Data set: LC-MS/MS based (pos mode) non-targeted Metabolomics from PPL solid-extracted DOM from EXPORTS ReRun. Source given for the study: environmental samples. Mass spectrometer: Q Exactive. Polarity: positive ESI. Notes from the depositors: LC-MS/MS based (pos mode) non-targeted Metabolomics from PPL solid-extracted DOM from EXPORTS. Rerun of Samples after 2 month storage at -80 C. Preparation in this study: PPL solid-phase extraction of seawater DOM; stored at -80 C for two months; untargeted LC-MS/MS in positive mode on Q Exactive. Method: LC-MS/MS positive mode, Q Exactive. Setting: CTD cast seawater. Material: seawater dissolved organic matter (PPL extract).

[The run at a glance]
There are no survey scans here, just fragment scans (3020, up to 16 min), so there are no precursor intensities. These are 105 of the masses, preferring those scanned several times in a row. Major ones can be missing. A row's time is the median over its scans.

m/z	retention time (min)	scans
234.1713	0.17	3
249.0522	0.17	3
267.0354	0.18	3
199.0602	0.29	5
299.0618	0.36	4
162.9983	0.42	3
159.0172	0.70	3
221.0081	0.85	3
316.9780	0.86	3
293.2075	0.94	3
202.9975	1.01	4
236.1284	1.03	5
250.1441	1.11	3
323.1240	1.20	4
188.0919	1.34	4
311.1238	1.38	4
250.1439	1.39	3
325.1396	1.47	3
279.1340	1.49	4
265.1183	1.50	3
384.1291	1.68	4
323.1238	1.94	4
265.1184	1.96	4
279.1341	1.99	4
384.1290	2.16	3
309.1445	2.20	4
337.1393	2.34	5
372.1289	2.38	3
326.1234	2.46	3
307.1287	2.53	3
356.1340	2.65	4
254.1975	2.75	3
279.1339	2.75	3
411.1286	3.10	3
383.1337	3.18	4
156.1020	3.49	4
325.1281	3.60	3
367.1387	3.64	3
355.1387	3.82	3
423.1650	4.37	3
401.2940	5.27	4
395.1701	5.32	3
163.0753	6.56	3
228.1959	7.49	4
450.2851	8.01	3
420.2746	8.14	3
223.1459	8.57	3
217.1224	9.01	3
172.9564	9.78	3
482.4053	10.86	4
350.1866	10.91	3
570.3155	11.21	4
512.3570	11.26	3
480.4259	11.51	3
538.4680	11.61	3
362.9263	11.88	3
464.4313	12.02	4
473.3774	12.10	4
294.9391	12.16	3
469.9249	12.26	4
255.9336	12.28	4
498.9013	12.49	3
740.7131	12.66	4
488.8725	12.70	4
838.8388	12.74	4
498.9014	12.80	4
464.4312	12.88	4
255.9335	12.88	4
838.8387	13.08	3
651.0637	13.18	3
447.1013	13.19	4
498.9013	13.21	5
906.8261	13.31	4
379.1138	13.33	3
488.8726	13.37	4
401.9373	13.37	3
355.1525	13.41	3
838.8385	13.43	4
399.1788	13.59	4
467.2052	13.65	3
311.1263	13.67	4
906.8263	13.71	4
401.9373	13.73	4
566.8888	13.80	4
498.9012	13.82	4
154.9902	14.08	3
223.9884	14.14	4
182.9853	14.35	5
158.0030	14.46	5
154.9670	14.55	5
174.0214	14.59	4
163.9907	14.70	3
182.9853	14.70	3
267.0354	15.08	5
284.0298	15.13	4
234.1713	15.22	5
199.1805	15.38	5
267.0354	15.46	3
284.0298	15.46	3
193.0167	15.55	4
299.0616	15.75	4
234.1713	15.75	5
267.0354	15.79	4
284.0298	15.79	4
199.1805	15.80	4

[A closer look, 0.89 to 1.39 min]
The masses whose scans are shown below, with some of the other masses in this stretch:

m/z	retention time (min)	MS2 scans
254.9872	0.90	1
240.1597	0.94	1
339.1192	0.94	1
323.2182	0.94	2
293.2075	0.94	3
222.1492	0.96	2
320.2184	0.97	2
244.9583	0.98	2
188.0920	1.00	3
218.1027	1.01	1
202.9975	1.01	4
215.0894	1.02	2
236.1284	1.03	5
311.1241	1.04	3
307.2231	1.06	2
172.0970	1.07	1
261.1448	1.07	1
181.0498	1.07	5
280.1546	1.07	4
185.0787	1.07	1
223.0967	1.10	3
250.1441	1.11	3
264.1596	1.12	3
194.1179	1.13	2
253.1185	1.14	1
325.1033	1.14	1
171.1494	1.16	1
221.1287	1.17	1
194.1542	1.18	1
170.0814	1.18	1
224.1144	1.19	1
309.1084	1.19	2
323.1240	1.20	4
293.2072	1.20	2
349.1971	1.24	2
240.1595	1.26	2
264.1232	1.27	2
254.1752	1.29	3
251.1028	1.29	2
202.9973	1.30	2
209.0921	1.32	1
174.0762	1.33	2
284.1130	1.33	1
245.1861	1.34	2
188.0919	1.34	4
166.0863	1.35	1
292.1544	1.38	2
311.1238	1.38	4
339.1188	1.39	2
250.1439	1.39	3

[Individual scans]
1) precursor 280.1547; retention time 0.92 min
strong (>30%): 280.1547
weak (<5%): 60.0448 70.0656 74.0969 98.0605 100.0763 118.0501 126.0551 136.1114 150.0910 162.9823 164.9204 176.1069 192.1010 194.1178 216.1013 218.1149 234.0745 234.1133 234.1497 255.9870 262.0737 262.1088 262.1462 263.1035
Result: Best ion formula, uncertain: C15H22NO4+. A better scan would help confirm this.

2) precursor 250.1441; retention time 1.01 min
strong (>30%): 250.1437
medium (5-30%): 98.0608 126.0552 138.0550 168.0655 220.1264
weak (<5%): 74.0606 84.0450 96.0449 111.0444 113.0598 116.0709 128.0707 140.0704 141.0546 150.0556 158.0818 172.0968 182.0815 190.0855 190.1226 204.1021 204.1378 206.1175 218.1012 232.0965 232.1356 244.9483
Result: Ion formula C14H20NO3+; adduct and structure open. Confidence 0.99.
Fragment ions:
- 250.1437 precursor
- 206.1175 C12H16NO2+ loss of C2H4O
- 204.1021 C12H14NO2+ loss of C2H6O
- 190.1226 C12H16NO+ loss of C2H4O2
- 182.0815 C9H12NO3+ loss of C5H8
- 172.0968 C8H14NO3+ loss of C6H6
- 168.0655 C8H10NO3+ loss of C6H10
- 158.0818 C7H12NO3+ loss of C7H8
- 150.0556 C8H8NO2+
- 141.0546 C7H9O3+
- 140.0704 C7H10NO2+
- 138.0550 C7H8NO2+
- 128.0707 C6H10NO2+
- 126.0552 C6H8NO2+
- 116.0709 C5H10NO2+
- 113.0598 C6H9O2+
- 111.0444 C6H7O2+
- 98.0608 C5H8NO+
- 96.0449 C5H6NO+
- 84.0450 C4H6NO+
- 74.0606 C3H8NO+

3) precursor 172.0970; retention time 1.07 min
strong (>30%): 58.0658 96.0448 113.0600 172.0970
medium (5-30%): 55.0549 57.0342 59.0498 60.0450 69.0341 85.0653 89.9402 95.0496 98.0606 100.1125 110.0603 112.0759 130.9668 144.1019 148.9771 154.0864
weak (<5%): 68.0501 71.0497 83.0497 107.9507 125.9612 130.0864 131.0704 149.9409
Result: Ion formula C8H14NO3+; adduct and structure open. Confidence 0.99.
Fragment ions:
- 172.0970 precursor
- 154.0864 C8H12NO2+ loss of H2O
- 144.1019 C7H14NO2+ loss of CO
- 131.0704 C6H11O3+ loss of C2H3N
- 130.0864 C6H12NO2+ loss of C2H2O
- 113.0600 C6H9O2+ loss of C2H5NO
- 112.0759 C6H10NO+ loss of C2H4O2
- 110.0603 C6H8NO+ loss of C2H6O2
- 100.1125 C6H14N+ loss of C2O3
- 98.0606 C5H8NO+ loss of C3H6O2
- 96.0448 C5H6NO+ loss of C3H8O2
- 95.0496 C6H7O+ loss of C2H7NO2
- 85.0653 C5H9O+ loss of C3H5NO2
- 83.0497 C5H7O+ loss of C3H7NO2
- 71.0497 C4H7O+
- 69.0341 C4H5O+
- 68.0501 C4H6N+
- 60.0450 C2H6NO+
- 59.0498 C3H7O+
- 58.0658 C3H8N+
- 57.0342 C3H5O+
- 55.0549 C4H7+

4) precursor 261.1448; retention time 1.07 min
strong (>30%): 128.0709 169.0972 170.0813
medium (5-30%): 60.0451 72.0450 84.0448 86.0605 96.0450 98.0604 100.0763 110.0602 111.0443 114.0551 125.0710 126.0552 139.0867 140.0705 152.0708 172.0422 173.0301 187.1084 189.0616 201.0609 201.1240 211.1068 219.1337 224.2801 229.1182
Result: C11H21N2O5+; most likely C11H20N2O5 as [M+H]+. No structure assigned. Confidence 0.95.
Fragment ions:
- 229.1182 C10H17N2O4+ loss of CH4O
- 201.1240 C9H17N2O3+ loss of C2H4O2
- 187.1084 C8H15N2O3+ loss of C3H6O2
- 170.0813 C8H12NO3+ loss of C3H9NO2
- 169.0972 C8H13N2O2+ loss of C3H8O3
- 152.0708 C8H10NO2+
- 140.0705 C7H10NO2+
- 139.0867 C7H11N2O+
- 128.0709 C6H10NO2+
- 126.0552 C6H8NO2+
- 125.0710 C6H9N2O+
- 114.0551 C5H8NO2+
- 111.0443 C6H7O2+
- 110.0602 C6H8NO+
- 100.0763 C5H10NO+
- 98.0604 C5H8NO+
- 96.0450 C5H6NO+
- 86.0605 C4H8NO+
- 84.0448 C4H6NO+
- 72.0450 C3H6NO+
- 60.0451 C2H6NO+

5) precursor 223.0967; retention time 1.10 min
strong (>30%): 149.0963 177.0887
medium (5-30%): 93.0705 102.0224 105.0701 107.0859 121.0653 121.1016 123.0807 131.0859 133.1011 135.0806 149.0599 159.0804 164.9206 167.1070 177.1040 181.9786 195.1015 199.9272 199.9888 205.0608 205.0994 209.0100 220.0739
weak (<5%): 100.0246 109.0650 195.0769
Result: C12H15O4+; most likely C12H14O4 as [M+H]+. No structure assigned. Confidence 0.89.
Fragment ions:
- 195.1015 C11H15O3+ loss of CO
- 167.1070 C10H15O2+ loss of C2O2
- 159.0804 C11H11O+ loss of CH2O2 + H2O
- 149.0963 C10H13O+ loss of C2H2O3
- 149.0599 C9H9O2+ loss of C3H6O2
- 135.0806 C9H11O+ loss of C3H4O3
- 133.1011 C10H13+ loss of C2H2O4
- 131.0859 C10H11+ loss of C2H4O4
- 123.0807 C8H11O+
- 121.1016 C9H13+
- 121.0653 C8H9O+
- 109.0650 C7H9O+
- 107.0859 C8H11+
- 105.0701 C8H9+
- 93.0705 C7H9+

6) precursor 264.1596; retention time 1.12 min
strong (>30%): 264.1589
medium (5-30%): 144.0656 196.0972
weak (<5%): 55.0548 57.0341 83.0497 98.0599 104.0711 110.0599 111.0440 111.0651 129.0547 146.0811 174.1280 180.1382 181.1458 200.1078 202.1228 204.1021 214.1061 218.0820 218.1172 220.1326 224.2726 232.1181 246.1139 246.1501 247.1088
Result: Ion formula C15H22NO3+; adduct and structure open. Confidence 0.95.
Fragment ions:
- 264.1589 precursor
- 246.1501 C15H20NO2+ loss of H2O
- 204.1021 C12H14NO2+ loss of C3H8O
- 202.1228 C13H16NO+ loss of C2H6O2
- 200.1078 C13H14NO+
- 196.0972 C10H14NO3+ loss of C5H8
- 180.1382 C11H18NO+ loss of C4H4O2
- 174.1280 C12H16N+ loss of C3H6O3
- 146.0811 C6H12NO3+
- 144.0656 C6H10NO3+
- 129.0547 C6H9O3+
- 111.0440 C6H7O2+
- 110.0599 C6H8NO+
- 104.0711 C4H10NO2+
- 98.0599 C5H8NO+
- 83.0497 C5H7O+
- 57.0341 C3H5O+
- 55.0548 C4H7+

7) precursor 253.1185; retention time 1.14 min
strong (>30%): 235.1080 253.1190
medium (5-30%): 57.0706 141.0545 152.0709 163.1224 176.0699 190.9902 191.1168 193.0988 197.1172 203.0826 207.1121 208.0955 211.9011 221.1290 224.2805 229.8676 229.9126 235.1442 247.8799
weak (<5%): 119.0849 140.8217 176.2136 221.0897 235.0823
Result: Ion formula C12H17N2O4+; adduct and structure open. A better scan would help confirm this.

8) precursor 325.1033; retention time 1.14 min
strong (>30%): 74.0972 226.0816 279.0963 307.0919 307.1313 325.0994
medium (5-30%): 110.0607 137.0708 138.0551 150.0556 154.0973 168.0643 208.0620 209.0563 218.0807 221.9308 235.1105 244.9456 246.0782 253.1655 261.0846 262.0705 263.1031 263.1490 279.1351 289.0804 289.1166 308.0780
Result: Precursor loses NH3 to 308.0780. Fragments with one fitting formula: 138.0551 C7H8NO2+, 110.0607 C6H8NO+.

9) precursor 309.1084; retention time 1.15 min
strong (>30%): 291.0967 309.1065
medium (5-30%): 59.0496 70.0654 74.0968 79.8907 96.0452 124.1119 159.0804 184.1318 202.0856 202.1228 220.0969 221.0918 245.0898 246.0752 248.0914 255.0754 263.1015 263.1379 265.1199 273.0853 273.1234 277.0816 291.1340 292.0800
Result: Precursor loses CO2 to 265.1199. Fragments with one fitting formula: 74.0968 C4H12N+, 70.0654 C4H8N+, 59.0496 C3H7O+.

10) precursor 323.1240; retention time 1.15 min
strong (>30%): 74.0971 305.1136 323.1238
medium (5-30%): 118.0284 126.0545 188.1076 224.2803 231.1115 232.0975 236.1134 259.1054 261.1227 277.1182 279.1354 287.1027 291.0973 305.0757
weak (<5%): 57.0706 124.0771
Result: Best ion formula, uncertain: C15H19N2O6+. Confidence 0.55.
Fragment ions:
- 323.1238 precursor
- 305.1136 C15H17N2O5+ loss of H2O
- 287.1027 C15H15N2O4+ loss of 2 H2O
- 279.1354 C14H19N2O4+ loss of CO2
- 259.1054 C11H17NO6+•
- 232.0975 C13H14NO3+ loss of C2H5NO3
- 188.1076 C12H14NO+
- 126.0545 C6H8NO2+
- 124.0771 C7H10NO+
- 118.0284 C7H4NO+
- 74.0971 C4H12N+
- 57.0706 C4H9+

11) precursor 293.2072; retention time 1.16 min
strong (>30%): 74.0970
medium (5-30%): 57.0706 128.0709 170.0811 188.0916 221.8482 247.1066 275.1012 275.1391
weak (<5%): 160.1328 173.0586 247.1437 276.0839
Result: Best ion formula, uncertain: C13H29N2O5+. Another ion of the same compound would help confirm this. Confidence 0.61.
Fragment ions:
- 128.0709 C6H10NO2+
- 74.0970 C4H12N+
- 57.0706 C4H9+

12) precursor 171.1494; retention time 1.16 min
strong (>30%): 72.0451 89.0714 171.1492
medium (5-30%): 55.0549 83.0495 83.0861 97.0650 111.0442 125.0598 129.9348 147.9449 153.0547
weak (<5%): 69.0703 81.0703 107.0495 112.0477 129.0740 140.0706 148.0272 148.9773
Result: C9H19N2O+; most likely C9H18N2O as [M+H]+. No structure assigned. Confidence 0.87.
Candidates for C9H18N2O [M+H]+, with the chance of each:
- 3-Cyclohexyl-1,1-dimethylurea, CN(C)C(=O)NC1CCCCC1 (0.14)
- none of these (0.86)
Fragment ions:
- 171.1492 precursor
- 97.0650 C6H9O+ loss of C3H10N2
- 89.0714 C3H9N2O+ loss of C6H10
- 83.0861 C6H11+ loss of C3H8N2O
- 83.0495 C5H7O+ loss of C4H12N2
- 81.0703 C6H9+ loss of C3H10N2O
- 72.0451 C3H6NO+ loss of C6H13N
- 55.0549 C4H7+

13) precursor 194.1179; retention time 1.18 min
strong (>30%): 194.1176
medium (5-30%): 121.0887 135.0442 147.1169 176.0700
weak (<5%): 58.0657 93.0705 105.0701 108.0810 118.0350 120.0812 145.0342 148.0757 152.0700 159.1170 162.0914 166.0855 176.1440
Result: Ion formula C11H16NO2+; adduct and structure open.

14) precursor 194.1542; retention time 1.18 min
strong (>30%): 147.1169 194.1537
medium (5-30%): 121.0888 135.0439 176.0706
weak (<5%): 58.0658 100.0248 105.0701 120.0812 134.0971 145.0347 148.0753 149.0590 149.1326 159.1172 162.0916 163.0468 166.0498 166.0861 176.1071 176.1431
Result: Ion formula C12H20NO+; adduct and structure open. Confidence 0.91.
Fragment ions:
- 194.1537 precursor
- 159.1172 C12H15+ loss of H2O + NH3
- 147.1169 C11H15+ loss of CH5NO
- 121.0888 C8H11N+•
- 105.0701 C8H9+ loss of C4H11NO
- 58.0658 C3H8N+

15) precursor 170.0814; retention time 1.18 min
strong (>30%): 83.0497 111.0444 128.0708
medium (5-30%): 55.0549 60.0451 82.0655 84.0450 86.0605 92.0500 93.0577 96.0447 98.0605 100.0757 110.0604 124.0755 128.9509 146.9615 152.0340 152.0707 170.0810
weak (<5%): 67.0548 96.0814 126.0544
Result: Ion formula C8H12NO3+; adduct and structure open. Confidence 1.00.
Fragment ions:
- 170.0810 precursor
- 152.0707 C8H10NO2+ loss of H2O
- 128.0708 C6H10NO2+ loss of C2H2O
- 124.0755 C7H10NO+ loss of CH2O2
- 111.0444 C6H7O2+ loss of C2H5NO
- 110.0604 C6H8NO+ loss of C2H4O2
- 100.0757 C5H10NO+ loss of C3H2O2
- 98.0605 C5H8NO+ loss of C3H4O2
- 96.0814 C6H10N+ loss of C2H2O3
- 96.0447 C5H6NO+ loss of C3H6O2
- 93.0577 C6H7N+•
- 92.0500 C6H6N+ loss of C2H6O3
- 86.0605 C4H8NO+ loss of C4H4O2
- 84.0450 C4H6NO+ loss of C4H6O2
- 83.0497 C5H7O+ loss of C3H5NO2
- 82.0655 C5H8N+ loss of C3H4O3
- 67.0548 C5H7+
- 60.0451 C2H6NO+
- 55.0549 C4H7+

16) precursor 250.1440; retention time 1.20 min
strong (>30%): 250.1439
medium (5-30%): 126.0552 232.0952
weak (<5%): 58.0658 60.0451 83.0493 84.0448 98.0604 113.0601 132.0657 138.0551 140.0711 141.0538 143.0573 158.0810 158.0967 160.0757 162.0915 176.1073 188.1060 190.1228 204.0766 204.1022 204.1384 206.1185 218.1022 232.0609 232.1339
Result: Ion formula C14H20NO3+; adduct and structure open. Confidence 0.97.
Fragment ions:
- 250.1439 precursor
- 232.1339 C14H18NO2+ loss of H2O
- 206.1185 C12H16NO2+ loss of C2H4O
- 204.1384 C13H18NO+ loss of CH2O2
- 204.1022 C12H14NO2+ loss of C2H6O
- 190.1228 C12H16NO+ loss of C2H4O2
- 176.1073 C11H14NO+ loss of C3H6O2
- 162.0915 C10H12NO+ loss of C4H8O2
- 160.0757 C10H10NO+ loss of C4H10O2
- 158.0967 C11H12N+ loss of C3H8O3
- 158.0810 C7H12NO3+ loss of C7H8
- 140.0711 C7H10NO2+
- 138.0551 C7H8NO2+
- 132.0657 C5H10NO3+
- 126.0552 C6H8NO2+
- 113.0601 C6H9O2+
- 98.0604 C5H8NO+
- 84.0448 C4H6NO+
- 83.0493 C5H7O+
- 60.0451 C2H6NO+
- 58.0658 C3H8N+

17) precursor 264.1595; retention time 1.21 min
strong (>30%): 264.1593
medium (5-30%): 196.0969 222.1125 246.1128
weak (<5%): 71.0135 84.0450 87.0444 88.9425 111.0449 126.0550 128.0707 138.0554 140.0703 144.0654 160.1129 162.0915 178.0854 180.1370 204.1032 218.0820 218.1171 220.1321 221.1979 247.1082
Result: Ion formula C15H22NO3+; adduct and structure open. Confidence 0.98.
Fragment ions:
- 264.1593 precursor
- 222.1125 C12H16NO3+ loss of C3H6
- 204.1032 C12H14NO2+ loss of C3H8O
- 196.0969 C10H14NO3+ loss of C5H8
- 162.0915 C10H12NO+
- 160.1129 C11H14N+
- 144.0654 C6H10NO3+
- 140.0703 C7H10NO2+
- 138.0554 C7H8NO2+
- 128.0707 C6H10NO2+
- 126.0550 C6H8NO2+
- 111.0449 C6H7O2+
- 87.0444 C4H7O2+
- 84.0450 C4H6NO+
- 71.0135 C3H3O2+

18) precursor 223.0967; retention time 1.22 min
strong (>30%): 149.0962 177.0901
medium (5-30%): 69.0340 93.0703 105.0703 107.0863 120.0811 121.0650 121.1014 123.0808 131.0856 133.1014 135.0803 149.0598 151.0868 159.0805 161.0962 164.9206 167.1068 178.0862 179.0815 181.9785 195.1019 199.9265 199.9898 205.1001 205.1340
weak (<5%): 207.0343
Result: Precursor loses CO to 195.1019, CH2O2 + H2O to 159.0805, C2H2O3 to 149.0962. Fragments with one fitting formula: 161.0962 C11H13O+, 151.0868 C8H11N2O+, 149.0962 C10H13O+, 133.1014 C10H13+, 131.0856 C10H11+, 123.0808 C8H11O+, 121.1014 C9H13+, 121.0650 C8H9O+, 120.0811 C8H10N+, 107.0863 C8H11+, 105.0703 C8H9+, 93.0703 C7H9+, 69.0340 C4H5O+.

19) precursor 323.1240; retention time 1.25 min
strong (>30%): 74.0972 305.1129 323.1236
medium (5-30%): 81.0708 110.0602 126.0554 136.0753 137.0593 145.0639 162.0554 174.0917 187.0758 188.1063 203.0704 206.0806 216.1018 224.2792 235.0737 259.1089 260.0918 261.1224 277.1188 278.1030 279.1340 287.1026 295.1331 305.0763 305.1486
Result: Best ion formula, uncertain: C15H19N2O6+. Confidence 0.55.
Fragment ions:
- 323.1236 precursor
- 279.1340 C14H19N2O4+ loss of CO2
- 278.1030 C14H16NO5+ loss of CH3NO
- 277.1188 C14H17N2O4+ loss of CH2O2
- 260.0918 C14H14NO4+ loss of CH5NO2
- 259.1089 C14H15N2O3+ loss of CH2O2 + H2O
- 216.1018 C13H14NO2+
- 203.0704 C12H11O3+
- 187.0758 C12H11O2+
- 174.0917 C11H12NO+
- 162.0554 C9H8NO2+
- 137.0593 C8H9O2+
- 136.0753 C8H10NO+
- 126.0554 C6H8NO2+
- 110.0602 C6H8NO+
- 81.0708 C6H9+
- 74.0972 C4H12N+

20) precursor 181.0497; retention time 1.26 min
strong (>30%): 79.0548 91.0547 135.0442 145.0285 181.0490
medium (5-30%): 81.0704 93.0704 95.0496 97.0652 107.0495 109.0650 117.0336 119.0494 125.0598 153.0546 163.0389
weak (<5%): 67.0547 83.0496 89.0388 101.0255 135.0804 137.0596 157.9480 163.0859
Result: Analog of Cantharidin (CC12C(=O)OC(=O)C1(C)C1CCC2O1); mass difference -16.0313, -CH4. Formula C9H8O4, [M+H]+. The link is tentative.
Fragment ions:
- 181.0490 precursor
- 163.0389 C9H7O3+ loss of H2O
- 153.0546 C8H9O3+ loss of CO
- 137.0596 C8H9O2+ loss of CO2
- 135.0442 C8H7O2+ loss of CH2O2
- 125.0598 C7H9O2+ loss of C2O2
- 117.0336 C8H5O+ loss of CH2O2 + H2O
- 109.0650 C7H9O+ loss of C2O3
- 107.0495 C7H7O+ loss of C2H2O3
- 95.0496 C6H7O+ loss of C3H2O3
- 93.0704 C7H9+ loss of C2O4
- 91.0547 C7H7+ loss of C2H2O4
- 89.0388 C7H5+ loss of C2H4O4
- 83.0496 C5H7O+ loss of C4H2O3
- 81.0704 C6H9+ loss of C3O4
- 79.0548 C6H7+
- 67.0547 C5H7+

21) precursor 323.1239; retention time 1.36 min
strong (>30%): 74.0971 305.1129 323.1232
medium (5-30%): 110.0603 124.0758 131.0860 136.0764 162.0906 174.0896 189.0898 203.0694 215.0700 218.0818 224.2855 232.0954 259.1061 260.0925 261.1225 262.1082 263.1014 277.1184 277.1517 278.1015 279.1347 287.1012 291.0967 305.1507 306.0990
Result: Best ion formula, uncertain: C15H19N2O6+. Confidence 0.55.
Fragment ions:
- 323.1232 precursor
- 306.0990 C15H16NO6+ loss of NH3
- 279.1347 C14H19N2O4+ loss of CO2
- 277.1184 C14H17N2O4+ loss of CH2O2
- 262.1082 C14H16NO4+ loss of CH3NO2
- 260.0925 C14H14NO4+ loss of CH5NO2
- 259.1061 C11H17NO6+•
- 218.0818 C12H12NO3+
- 215.0700 C13H11O3+
- 136.0764 C8H10NO+
- 131.0860 C10H11+
- 124.0758 C7H10NO+
- 110.0603 C6H8NO+
- 74.0971 C4H12N+

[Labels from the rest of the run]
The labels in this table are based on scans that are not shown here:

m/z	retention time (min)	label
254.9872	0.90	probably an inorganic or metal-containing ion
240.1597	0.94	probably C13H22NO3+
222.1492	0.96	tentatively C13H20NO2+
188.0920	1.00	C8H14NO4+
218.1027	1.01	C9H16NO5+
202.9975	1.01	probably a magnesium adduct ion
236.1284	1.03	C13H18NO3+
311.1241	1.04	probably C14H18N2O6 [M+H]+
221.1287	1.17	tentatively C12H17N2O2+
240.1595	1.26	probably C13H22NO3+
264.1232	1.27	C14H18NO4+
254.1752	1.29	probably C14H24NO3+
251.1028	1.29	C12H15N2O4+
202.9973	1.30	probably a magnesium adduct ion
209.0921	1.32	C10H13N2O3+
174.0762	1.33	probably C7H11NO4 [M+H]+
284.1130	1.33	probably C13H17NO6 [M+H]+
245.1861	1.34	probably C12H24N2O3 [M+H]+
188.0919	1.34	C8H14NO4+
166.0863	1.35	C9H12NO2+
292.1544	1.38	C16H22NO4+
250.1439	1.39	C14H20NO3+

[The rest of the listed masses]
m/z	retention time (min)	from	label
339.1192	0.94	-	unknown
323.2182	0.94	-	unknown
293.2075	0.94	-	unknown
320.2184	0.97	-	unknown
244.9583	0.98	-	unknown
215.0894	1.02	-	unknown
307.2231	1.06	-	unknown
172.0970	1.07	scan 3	C8H14NO3+
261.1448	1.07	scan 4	probably C11H20N2O5 [M+H]+
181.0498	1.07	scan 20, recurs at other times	probably C9H8O4 [M+H]+ (perhaps background, or a peak's tail)
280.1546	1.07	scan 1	tentatively C15H22NO4+
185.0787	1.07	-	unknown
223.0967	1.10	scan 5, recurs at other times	probably C12H14O4 [M+H]+ (perhaps background, or a peak's tail)
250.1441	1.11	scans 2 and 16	C14H20NO3+
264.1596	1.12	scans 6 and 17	C15H22NO3+
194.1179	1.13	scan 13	probably C11H16NO2+
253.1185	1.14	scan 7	probably C12H17N2O4+
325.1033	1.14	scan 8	unknown
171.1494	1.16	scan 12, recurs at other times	probably C9H18N2O [M+H]+ (perhaps background, or a peak's tail)
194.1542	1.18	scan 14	C12H20NO+
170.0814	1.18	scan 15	C8H12NO3+
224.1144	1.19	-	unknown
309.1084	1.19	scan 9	unknown
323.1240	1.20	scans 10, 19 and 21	tentatively C15H19N2O6+
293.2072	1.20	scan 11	tentatively C13H29N2O5+
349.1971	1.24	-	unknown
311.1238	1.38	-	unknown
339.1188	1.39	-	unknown